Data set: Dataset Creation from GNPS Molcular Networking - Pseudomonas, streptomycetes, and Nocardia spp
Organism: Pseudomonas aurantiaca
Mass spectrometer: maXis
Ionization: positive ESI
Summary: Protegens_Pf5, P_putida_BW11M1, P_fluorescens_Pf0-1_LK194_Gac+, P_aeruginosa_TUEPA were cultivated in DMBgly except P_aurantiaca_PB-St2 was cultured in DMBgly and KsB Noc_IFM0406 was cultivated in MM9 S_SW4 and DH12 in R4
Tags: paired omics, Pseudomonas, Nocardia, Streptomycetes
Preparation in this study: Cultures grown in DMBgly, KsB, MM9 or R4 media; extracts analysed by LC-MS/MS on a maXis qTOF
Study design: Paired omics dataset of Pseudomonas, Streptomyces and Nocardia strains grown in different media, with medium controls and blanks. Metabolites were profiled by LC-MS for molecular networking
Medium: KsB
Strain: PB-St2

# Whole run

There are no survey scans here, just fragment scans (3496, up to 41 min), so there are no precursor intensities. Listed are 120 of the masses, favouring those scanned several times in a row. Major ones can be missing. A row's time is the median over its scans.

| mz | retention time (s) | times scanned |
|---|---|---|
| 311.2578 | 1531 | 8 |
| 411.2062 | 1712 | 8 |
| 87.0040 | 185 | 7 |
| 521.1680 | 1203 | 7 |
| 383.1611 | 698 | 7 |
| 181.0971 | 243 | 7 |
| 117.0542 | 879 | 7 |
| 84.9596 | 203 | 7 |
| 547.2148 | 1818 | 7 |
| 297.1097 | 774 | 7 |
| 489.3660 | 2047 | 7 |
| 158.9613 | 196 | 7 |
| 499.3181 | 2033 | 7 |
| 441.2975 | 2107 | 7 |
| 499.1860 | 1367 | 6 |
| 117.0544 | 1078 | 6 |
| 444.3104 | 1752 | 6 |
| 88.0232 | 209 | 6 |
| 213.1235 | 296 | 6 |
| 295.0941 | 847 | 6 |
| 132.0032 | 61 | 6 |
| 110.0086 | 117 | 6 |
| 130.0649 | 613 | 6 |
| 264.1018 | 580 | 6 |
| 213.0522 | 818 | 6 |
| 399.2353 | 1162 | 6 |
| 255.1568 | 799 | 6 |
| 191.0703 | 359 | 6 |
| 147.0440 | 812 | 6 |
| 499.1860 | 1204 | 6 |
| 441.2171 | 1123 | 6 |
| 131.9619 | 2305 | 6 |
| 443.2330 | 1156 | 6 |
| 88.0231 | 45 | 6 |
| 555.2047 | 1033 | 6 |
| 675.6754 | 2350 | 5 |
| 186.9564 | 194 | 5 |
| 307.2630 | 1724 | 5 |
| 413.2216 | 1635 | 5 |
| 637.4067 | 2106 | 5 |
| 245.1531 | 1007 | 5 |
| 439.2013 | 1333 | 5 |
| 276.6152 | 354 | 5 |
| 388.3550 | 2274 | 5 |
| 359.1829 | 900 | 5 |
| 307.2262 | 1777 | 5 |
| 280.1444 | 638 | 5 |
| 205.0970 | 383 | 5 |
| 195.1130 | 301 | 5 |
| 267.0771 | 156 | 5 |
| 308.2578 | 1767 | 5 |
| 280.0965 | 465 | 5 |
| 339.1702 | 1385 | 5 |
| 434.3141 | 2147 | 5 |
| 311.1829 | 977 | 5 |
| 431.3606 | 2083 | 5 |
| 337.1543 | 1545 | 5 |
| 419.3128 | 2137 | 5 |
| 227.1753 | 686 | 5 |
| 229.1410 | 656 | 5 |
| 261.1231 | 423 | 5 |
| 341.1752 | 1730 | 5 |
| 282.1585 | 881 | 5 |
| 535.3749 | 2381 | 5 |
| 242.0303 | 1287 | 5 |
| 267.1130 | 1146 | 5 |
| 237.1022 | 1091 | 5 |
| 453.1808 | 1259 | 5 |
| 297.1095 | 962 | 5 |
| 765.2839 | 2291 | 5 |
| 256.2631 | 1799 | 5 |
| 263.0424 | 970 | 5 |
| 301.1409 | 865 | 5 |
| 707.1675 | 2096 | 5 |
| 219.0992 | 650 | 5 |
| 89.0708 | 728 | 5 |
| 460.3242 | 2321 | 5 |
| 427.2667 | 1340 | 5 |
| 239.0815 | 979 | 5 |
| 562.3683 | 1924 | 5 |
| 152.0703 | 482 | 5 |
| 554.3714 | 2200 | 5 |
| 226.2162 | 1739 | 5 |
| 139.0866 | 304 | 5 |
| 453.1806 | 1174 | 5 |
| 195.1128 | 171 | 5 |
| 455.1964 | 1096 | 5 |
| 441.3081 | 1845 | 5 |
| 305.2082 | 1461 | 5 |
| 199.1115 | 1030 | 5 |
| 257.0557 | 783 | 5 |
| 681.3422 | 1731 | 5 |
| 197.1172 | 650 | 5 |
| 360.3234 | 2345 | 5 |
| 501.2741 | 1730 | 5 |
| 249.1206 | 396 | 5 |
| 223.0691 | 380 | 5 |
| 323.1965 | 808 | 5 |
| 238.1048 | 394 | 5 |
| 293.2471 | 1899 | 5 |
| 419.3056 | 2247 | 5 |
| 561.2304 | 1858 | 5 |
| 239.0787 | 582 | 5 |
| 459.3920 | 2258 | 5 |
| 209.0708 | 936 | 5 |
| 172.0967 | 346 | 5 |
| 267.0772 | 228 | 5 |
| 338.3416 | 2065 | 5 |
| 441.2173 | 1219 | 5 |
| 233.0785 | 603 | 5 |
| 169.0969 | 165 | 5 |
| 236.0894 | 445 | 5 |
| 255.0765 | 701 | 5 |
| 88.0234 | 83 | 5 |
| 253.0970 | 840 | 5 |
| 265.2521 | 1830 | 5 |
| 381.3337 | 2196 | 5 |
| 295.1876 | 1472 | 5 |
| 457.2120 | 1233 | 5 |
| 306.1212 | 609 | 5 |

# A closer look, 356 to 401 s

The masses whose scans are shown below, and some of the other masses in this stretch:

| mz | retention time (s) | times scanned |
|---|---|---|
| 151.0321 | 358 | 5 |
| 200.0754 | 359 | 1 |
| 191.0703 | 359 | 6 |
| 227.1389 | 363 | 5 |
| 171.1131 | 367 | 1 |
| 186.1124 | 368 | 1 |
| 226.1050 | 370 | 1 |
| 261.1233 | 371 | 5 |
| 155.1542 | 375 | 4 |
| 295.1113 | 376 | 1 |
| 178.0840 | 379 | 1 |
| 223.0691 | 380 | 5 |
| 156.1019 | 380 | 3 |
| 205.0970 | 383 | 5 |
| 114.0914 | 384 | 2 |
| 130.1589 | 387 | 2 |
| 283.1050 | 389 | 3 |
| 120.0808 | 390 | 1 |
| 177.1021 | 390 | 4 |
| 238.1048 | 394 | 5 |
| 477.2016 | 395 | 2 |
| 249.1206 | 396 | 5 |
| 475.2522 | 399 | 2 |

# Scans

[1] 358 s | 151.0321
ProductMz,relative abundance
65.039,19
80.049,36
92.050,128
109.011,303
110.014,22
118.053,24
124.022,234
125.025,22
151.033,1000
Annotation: C7H6N2S, seen as [M+H]+. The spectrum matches 2-Aminobenzothiazole, Nc1nc2ccccc2s1 (MSI level 2). (Organoheterocyclic compounds > Benzothiazoles).
Peak assignments:
  m/z 151.033 C7H7N2S+ precursor
  m/z 124.022 C6H6NS+ (loss of HCN)
  m/z 109.011 C6H5S+ (loss of CH2N2)
  m/z 92.050 C6H6N+ (loss of CHNS)
  m/z 80.049 C5H6N+ (loss of C2HNS)
  m/z 65.039 C5H5+ (loss of C2H2N2S)

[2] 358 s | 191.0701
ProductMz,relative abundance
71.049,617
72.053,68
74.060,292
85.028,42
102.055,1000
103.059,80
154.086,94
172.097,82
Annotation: Small ions: 74.060 C3H8NO+, 71.049 C4H7O+.

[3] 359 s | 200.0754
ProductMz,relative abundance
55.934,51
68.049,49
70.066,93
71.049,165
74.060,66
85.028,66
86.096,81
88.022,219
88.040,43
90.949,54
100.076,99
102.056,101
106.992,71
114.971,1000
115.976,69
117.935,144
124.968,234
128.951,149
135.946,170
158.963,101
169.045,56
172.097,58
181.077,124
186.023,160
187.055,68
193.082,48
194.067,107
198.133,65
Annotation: Small ions: 100.076 C5H10NO+, 85.028 C4H5O2+, 74.060 C3H8NO+, 71.049 C4H7O+, 70.066 C4H8N+.

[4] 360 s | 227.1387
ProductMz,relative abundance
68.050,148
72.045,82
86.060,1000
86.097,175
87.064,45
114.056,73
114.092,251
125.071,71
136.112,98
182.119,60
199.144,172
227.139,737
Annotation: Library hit: cyclo(L-Leu-L-4-Hyp); C11H18N2O3; [M+H]+; CC(C)CC1NC(=O)C2CC(O)CN2C1=O. Stereochemistry is not determined. Class: Organic acids and derivatives / Carboxylic acids and derivatives.
Peak assignments:
  m/z 227.139 C11H19N2O3+ precursor
  m/z 199.144 C10H19N2O2+ (loss of CO)
  m/z 182.119 C10H16NO2+ (loss of CH3NO)
  m/z 136.112 C9H14N+ (loss of C2H5NO3)
  m/z 114.092 C6H12NO+
  m/z 114.056 C5H8NO2+
  m/z 86.097 C5H12N+
  m/z 86.060 C4H8NO+
  m/z 72.045 C3H6NO+
  m/z 68.050 C4H6N+

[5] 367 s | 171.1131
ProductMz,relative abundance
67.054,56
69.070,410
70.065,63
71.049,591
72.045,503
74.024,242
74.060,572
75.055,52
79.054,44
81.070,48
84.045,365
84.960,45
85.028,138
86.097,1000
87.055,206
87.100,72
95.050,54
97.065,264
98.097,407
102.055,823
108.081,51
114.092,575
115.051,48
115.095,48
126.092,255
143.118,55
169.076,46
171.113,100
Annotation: Ion formula probably C8H15N2O2+. Class: Carboxylic acids and derivatives.
Peak assignments:
  m/z 171.113 C8H15N2O2+ precursor
  m/z 143.118 C7H15N2O+ (loss of CO)
  m/z 126.092 C7H12NO+ (loss of CH3NO)
  m/z 115.051 C4H7N2O2+ (loss of C4H8)
  m/z 114.092 C6H12NO+ (loss of C2H3NO)
  m/z 108.081 C7H10N+ (loss of CH5NO2)
  m/z 102.055 C4H8NO2+ (loss of C4H7N)
  m/z 98.097 C6H12N+ (loss of C2H3NO2)
  m/z 97.065 C6H9O+ (loss of C2H6N2O)
  m/z 95.050 C6H7O+ (loss of C2H8N2O)
  m/z 87.055 C3H7N2O+ (loss of C5H8O)
  m/z 86.097 C5H12N+ (loss of C3H3NO2)
  m/z 85.028 C4H5O2+ (loss of C4H10N2)
  m/z 84.045 C4H6NO+ (loss of C4H9NO)
  m/z 81.070 C6H9+ (loss of C2H6N2O2)
  m/z 79.054 C6H7+ (loss of C2H8N2O2)
  m/z 75.055 C2H7N2O+ (loss of C6H8O)
  m/z 74.060 C3H8NO+ (loss of C5H7NO)
  m/z 74.024 C2H4NO2+ (loss of C6H11N)
  m/z 72.045 C3H6NO+ (loss of C5H9NO)
  m/z 71.049 C4H7O+
  m/z 70.065 C4H8N+
  m/z 69.070 C5H9+
  m/z 67.054 C5H7+

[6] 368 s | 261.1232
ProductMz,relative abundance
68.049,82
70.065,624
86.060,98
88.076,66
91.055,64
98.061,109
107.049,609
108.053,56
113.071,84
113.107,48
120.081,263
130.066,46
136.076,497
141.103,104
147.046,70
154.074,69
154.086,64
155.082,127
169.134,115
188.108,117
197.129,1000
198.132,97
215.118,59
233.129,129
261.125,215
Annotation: [M+H]+ of C14H16N2O3. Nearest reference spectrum cyclo(tyrosyl-prolyl), O=C1C(Cc2ccc(O)cc2)N=C(O)C2CCCN12; the fit is partial, so an isomer is as likely. Belongs to Carboxylic acids and derivatives.
Peak assignments:
  m/z 261.125 C14H17N2O3+ precursor
  m/z 155.082 C7H11N2O2+
  m/z 141.103 C7H13N2O+
  m/z 136.076 C8H10NO+
  m/z 120.081 C8H10N+
  m/z 107.049 C7H7O+
  m/z 70.065 C4H8N+

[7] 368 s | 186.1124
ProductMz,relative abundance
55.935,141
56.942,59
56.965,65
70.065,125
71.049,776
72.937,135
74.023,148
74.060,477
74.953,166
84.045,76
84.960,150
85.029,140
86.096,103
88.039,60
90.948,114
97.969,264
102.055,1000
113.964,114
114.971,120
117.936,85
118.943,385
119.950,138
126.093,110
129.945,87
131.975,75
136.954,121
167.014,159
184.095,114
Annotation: Likely formula C9H15NO3 ([M+H]+, ion C9H16NO3+).
Peak assignments:
  m/z 102.055 C4H8NO2+ (loss of C5H8O)
  m/z 88.039 C3H6NO2+ (loss of C6H10O)
  m/z 86.096 C5H12N+
  m/z 85.029 C4H5O2+
  m/z 84.045 C4H6NO+
  m/z 74.060 C3H8NO+
  m/z 74.023 C2H4NO2+
  m/z 71.049 C4H7O+
  m/z 70.065 C4H8N+

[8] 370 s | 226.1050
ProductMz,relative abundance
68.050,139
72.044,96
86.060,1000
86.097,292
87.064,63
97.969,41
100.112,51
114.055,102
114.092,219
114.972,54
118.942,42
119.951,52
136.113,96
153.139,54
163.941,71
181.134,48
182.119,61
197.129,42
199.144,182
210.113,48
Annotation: Likely formula C9H17NO4 ([M+Na]+, ion C9H17NNaO4+). Class: Carboxylic acids and derivatives. Another ion of the same compound would help confirm this.
Peak assignments:
  m/z 114.092 C6H12NO+
  m/z 114.055 C5H8NO2+
  m/z 100.112 C6H14N+
  m/z 86.097 C5H12N+
  m/z 86.060 C4H8NO+
  m/z 72.044 C3H6NO+
  m/z 68.050 C4H6N+

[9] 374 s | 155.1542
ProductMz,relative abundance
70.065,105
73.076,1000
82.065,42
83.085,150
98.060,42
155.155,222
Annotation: Likely formula C9H18N2 ([M+H]+, ion C9H19N2+). Class: Organonitrogen compounds.
Peak assignments:
  m/z 155.155 C9H19N2+ precursor
  m/z 83.085 C6H11+ (loss of C3H8N2)
  m/z 82.065 C5H8N+ (loss of C4H11N)
  m/z 73.076 C3H9N2+ (loss of C6H10)
  m/z 70.065 C4H8N+ (loss of C5H11N)

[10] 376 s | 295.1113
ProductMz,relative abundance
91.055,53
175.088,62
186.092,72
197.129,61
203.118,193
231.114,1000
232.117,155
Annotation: Likely formula C14H18N2O3S ([M+H]+, ion C14H19N2O3S+). Class: Carboxylic acids and derivatives.
Peak assignments:
  m/z 231.114 C13H15N2O2+ (loss of CH4OS)
  m/z 203.118 C12H15N2O+ (loss of C2H4O2S)
  m/z 197.129 C10H17N2O2+ (loss of C4H2OS)
  m/z 186.092 C12H12NO+
  m/z 91.055 C7H7+

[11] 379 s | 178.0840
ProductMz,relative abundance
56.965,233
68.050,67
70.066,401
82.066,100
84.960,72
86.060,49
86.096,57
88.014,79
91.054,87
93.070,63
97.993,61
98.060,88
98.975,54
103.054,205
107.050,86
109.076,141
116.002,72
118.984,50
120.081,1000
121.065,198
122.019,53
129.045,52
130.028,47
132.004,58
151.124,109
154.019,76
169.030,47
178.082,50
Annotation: Likely formula C8H13NO2 ([M+Na]+, ion C8H13NNaO2+). Another ion of the same compound would help confirm this.
Peak assignments:
  m/z 121.065 C8H9O+
  m/z 120.081 C8H10N+
  m/z 107.050 C7H7O+
  m/z 103.054 C8H7+
  m/z 98.060 C5H8NO+ (loss of C3H5NaO)
  m/z 93.070 C7H9+ (loss of CH4NNaO2)
  m/z 91.054 C7H7+
  m/z 86.060 C4H8NO+ (loss of C4H5NaO)
  m/z 82.066 C5H8N+ (loss of C3H5NaO2)
  m/z 70.066 C4H8N+
  m/z 68.050 C4H6N+

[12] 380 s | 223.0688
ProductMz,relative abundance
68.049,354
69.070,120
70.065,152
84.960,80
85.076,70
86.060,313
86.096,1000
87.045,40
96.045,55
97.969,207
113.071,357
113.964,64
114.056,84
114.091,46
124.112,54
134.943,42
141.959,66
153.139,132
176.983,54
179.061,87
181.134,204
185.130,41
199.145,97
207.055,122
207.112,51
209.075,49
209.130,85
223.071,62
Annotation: Small ions: 113.071 C5H9N2O+, 96.045 C5H6NO+, 86.060 C4H8NO+, 85.076 C4H9N2+, 70.065 C4H8N+, 69.070 C5H9+, 68.049 C4H6N+.

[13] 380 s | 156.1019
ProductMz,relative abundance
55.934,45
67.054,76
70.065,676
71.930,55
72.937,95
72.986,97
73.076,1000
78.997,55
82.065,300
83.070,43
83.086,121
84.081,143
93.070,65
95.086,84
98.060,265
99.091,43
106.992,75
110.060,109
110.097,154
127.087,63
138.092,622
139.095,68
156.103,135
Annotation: Comes out with scan 11, and the two masses fit one molecule, C8H13NO2, as [M+Na]+ there and [M+H]+ here. So this ion is probably C8H14NO2+.
Peak assignments:
  m/z 156.103 C8H14NO2+ precursor
  m/z 138.092 C8H12NO+ (loss of H2O)
  m/z 110.097 C7H12N+ (loss of CH2O2)
  m/z 110.060 C6H8NO+ (loss of C2H6O)
  m/z 98.060 C5H8NO+ (loss of C3H6O)
  m/z 95.086 C7H11+ (loss of CH3NO2)
  m/z 93.070 C7H9+ (loss of CH5NO2)
  m/z 84.081 C5H10N+ (loss of C3H4O2)
  m/z 83.086 C6H11+ (loss of C2H3NO2)
  m/z 82.065 C5H8N+ (loss of C3H6O2)
  m/z 70.065 C4H8N+ (loss of C4H6O2)
  m/z 67.054 C5H7+ (loss of C3H7NO2)

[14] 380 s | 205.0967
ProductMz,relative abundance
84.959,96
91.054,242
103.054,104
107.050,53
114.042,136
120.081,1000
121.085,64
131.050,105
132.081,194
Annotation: Tentatively O=C1CNC(=O)C(Cc2ccccc2)N1 or a related isomer (C11H12N2O2, [M+H]+). Class: Carboxylic acids and derivatives.
Peak assignments:
  m/z 132.081 C9H10N+ (loss of C2H3NO2)
  m/z 131.050 C9H7O+ (loss of C2H6N2O)
  m/z 120.081 C8H10N+ (loss of C3H3NO2)
  m/z 107.050 C7H7O+ (loss of C4H6N2O)
  m/z 103.054 C8H7+
  m/z 91.054 C7H7+

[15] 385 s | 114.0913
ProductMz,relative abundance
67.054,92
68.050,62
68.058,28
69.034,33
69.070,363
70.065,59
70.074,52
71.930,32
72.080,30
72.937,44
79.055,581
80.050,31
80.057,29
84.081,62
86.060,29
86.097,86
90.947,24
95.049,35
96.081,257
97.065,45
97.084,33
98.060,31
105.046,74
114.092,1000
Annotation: Composition C6H12NO+; not identified further.
Peak assignments:
  m/z 114.092 C6H12NO+ precursor
  m/z 98.060 C5H8NO+ (loss of CH4)
  m/z 97.065 C6H9O+ (loss of NH3)
  m/z 96.081 C6H10N+ (loss of H2O)
  m/z 86.097 C5H12N+ (loss of CO)
  m/z 86.060 C4H8NO+ (loss of C2H4)
  m/z 84.081 C5H10N+ (loss of CH2O)
  m/z 80.050 C5H6N+
  m/z 79.055 C6H7+ (loss of H2O + NH3)
  m/z 72.080 C4H10N+ (loss of C2H2O)
  m/z 70.065 C4H8N+ (loss of C2H4O)
  m/z 69.070 C5H9+ (loss of CH3NO)
  m/z 69.034 C4H5O+ (loss of C2H7N)
  m/z 68.050 C4H6N+ (loss of C2H6O)
  m/z 67.054 C5H7+ (loss of CH5NO)

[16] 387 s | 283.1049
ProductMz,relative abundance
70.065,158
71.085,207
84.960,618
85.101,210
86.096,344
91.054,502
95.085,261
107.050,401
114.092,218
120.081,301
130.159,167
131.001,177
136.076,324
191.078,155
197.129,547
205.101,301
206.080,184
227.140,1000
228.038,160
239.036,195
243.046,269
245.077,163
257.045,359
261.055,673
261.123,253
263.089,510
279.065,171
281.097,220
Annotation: Composition C14H16N2NaO3+; not identified further. Another ion of the same compound would help confirm this. Much of the strong signal is not assigned to this ion.

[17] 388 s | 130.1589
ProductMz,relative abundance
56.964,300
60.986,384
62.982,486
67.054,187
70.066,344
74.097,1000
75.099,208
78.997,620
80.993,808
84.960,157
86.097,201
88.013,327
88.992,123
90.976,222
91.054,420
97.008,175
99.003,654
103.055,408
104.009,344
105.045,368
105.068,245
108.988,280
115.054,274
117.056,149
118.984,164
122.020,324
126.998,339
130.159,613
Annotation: Composition C8H20N+; not identified further. Much of the strong signal is not assigned to this ion.

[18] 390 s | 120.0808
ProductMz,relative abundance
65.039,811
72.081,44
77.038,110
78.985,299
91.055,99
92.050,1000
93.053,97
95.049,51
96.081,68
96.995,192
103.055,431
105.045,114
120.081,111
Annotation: Composition C8H10N+; not identified further.
Peak assignments:
  m/z 120.081 C8H10N+ precursor
  m/z 103.055 C8H7+ (loss of NH3)
  m/z 92.050 C6H6N+ (loss of C2H4)
  m/z 91.055 C7H7+ (loss of CH3N)
  m/z 77.038 C6H5+ (loss of C2H5N)
  m/z 65.039 C5H5+ (loss of C3H5N)

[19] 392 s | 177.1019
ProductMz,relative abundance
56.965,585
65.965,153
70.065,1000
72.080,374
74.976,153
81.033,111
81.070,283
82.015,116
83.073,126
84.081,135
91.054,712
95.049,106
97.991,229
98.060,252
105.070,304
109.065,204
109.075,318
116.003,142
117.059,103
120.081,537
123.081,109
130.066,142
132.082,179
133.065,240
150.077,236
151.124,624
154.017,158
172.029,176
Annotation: Likely formula C10H12N2O ([M+H]+, ion C10H13N2O+).
Peak assignments:
  m/z 133.065 C9H9O+ (loss of CH4N2)
  m/z 132.082 C9H10N+ (loss of CH3NO)
  m/z 130.066 C9H8N+ (loss of CH5NO)
  m/z 123.081 C8H11O+ (loss of C2H2N2)
  m/z 120.081 C8H10N+ (loss of C2H3NO)
  m/z 109.065 C7H9O+ (loss of C3H4N2)
  m/z 105.070 C8H9+ (loss of C2H4N2O)
  m/z 98.060 C5H8NO+ (loss of C5H5N)
  m/z 95.049 C6H7O+ (loss of C4H6N2)
  m/z 91.054 C7H7+ (loss of C3H6N2O)
  m/z 84.081 C5H10N+ (loss of C5H3NO)
  m/z 81.070 C6H9+ (loss of C4H4N2O)
  m/z 81.033 C5H5O+ (loss of C5H8N2)
  m/z 72.080 C4H10N+
  m/z 70.065 C4H8N+

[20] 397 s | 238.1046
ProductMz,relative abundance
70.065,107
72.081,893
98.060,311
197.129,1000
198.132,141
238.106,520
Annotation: Likely formula C10H17NO4 ([M+Na]+, ion C10H17NNaO4+). Class: Carboxylic acids and derivatives. Another ion of the same compound would help confirm this.
Peak assignments:
  m/z 238.106 C10H17NNaO4+ precursor
  m/z 98.060 C5H8NO+
  m/z 72.081 C4H10N+
  m/z 70.065 C4H8N+

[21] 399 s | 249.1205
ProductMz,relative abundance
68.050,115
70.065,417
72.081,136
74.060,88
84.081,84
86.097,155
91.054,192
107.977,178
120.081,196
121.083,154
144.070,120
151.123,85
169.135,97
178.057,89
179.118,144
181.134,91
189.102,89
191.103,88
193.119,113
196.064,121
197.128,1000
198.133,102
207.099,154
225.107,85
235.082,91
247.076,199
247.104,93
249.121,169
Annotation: Tentatively cyclo(L-Leu-L-4-Hyp), CC(C)CC1NC(=O)C2CC(O)CN2C1=O or a related isomer (C11H18N2O3, [M+Na]+). Class: Carboxylic acids and derivatives. Another ion of the same compound would help confirm this.
Peak assignments:
  m/z 249.121 C11H18N2NaO3+ precursor
  m/z 207.099 C10H16NaO3+ (loss of CH2N2)
  m/z 197.128 C10H17N2O2+ (loss of CHNaO)
  m/z 193.119 C10H18NaO2+ (loss of CN2O)
  m/z 181.134 C10H17N2O+ (loss of CHNaO2)
  m/z 179.118 C10H15N2O+ (loss of CH3NaO2)
  m/z 151.123 C9H15N2+ (loss of C2H3NaO3)
  m/z 120.081 C8H10N+
  m/z 91.054 C7H7+
  m/z 86.097 C5H12N+
  m/z 84.081 C5H10N+
  m/z 74.060 C3H8NO+
  m/z 72.081 C4H10N+
  m/z 70.065 C4H8N+
  m/z 68.050 C4H6N+

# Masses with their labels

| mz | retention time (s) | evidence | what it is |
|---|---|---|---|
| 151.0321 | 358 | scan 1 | putatively 2-Aminobenzothiazole, C7H6N2S [M+H]+ |
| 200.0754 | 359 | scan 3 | no label |
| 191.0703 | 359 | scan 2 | no label |
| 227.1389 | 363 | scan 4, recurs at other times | putatively cyclo(L-Leu-L-4-Hyp) or an isomer, C11H18N2O3 [M+H]+ (perhaps background, or a peak's tail) |
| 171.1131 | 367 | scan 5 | tentatively C8H15N2O2+ |
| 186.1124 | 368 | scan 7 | probably C9H15NO3 [M+H]+ |
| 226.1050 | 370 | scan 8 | probably C9H17NO4 [M+Na]+ |
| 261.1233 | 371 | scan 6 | tentatively cyclo(tyrosyl-prolyl) or an isomer, C14H16N2O3 [M+H]+ |
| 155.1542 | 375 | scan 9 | probably C9H18N2 [M+H]+ |
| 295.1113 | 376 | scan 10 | probably C14H18N2O3S [M+H]+ |
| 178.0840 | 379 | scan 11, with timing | probably [M+Na]+ of the molecule that gives 156.1019 (C8H13NO2) |
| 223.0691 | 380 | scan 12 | no label |
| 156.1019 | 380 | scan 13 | probably C8H13NO2 [M+H]+ |
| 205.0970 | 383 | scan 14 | tentatively O=C1CNC(=O)C(Cc2ccccc2)N1 or an isomer, C11H12N2O2 [M+H]+ |
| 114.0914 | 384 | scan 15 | C6H12NO+ |
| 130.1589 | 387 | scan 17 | probably C8H20N+ (the spectrum may be mixed) |
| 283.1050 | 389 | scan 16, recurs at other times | probably C14H16N2NaO3+ (the spectrum may be mixed) (perhaps background, or a peak's tail) |
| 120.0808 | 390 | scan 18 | C8H10N+ |
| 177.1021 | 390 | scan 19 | probably C10H12N2O [M+H]+ |
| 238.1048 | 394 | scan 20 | probably C10H17NO4 [M+Na]+ |
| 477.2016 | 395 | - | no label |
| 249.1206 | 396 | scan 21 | tentatively cyclo(L-Leu-L-4-Hyp) or an isomer, C11H18N2O3 [M+Na]+ |
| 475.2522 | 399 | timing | probably [2M+Na]+ of the molecule that gives 249.1206 (tentatively cyclo(L-Leu-L-4-Hyp) or an isomer) |

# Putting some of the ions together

- At 380 s, 2 masses probably come from one molecule, C8H13NO2: 156.1019 [M+H]+ and 178.0840 [M+Na]+.
- At 396 s, 2 masses probably come from one molecule, tentatively cyclo(L-Leu-L-4-Hyp) or an isomer (C11H18N2O3): 249.1206 [M+Na]+ and 475.2522 [2M+Na]+.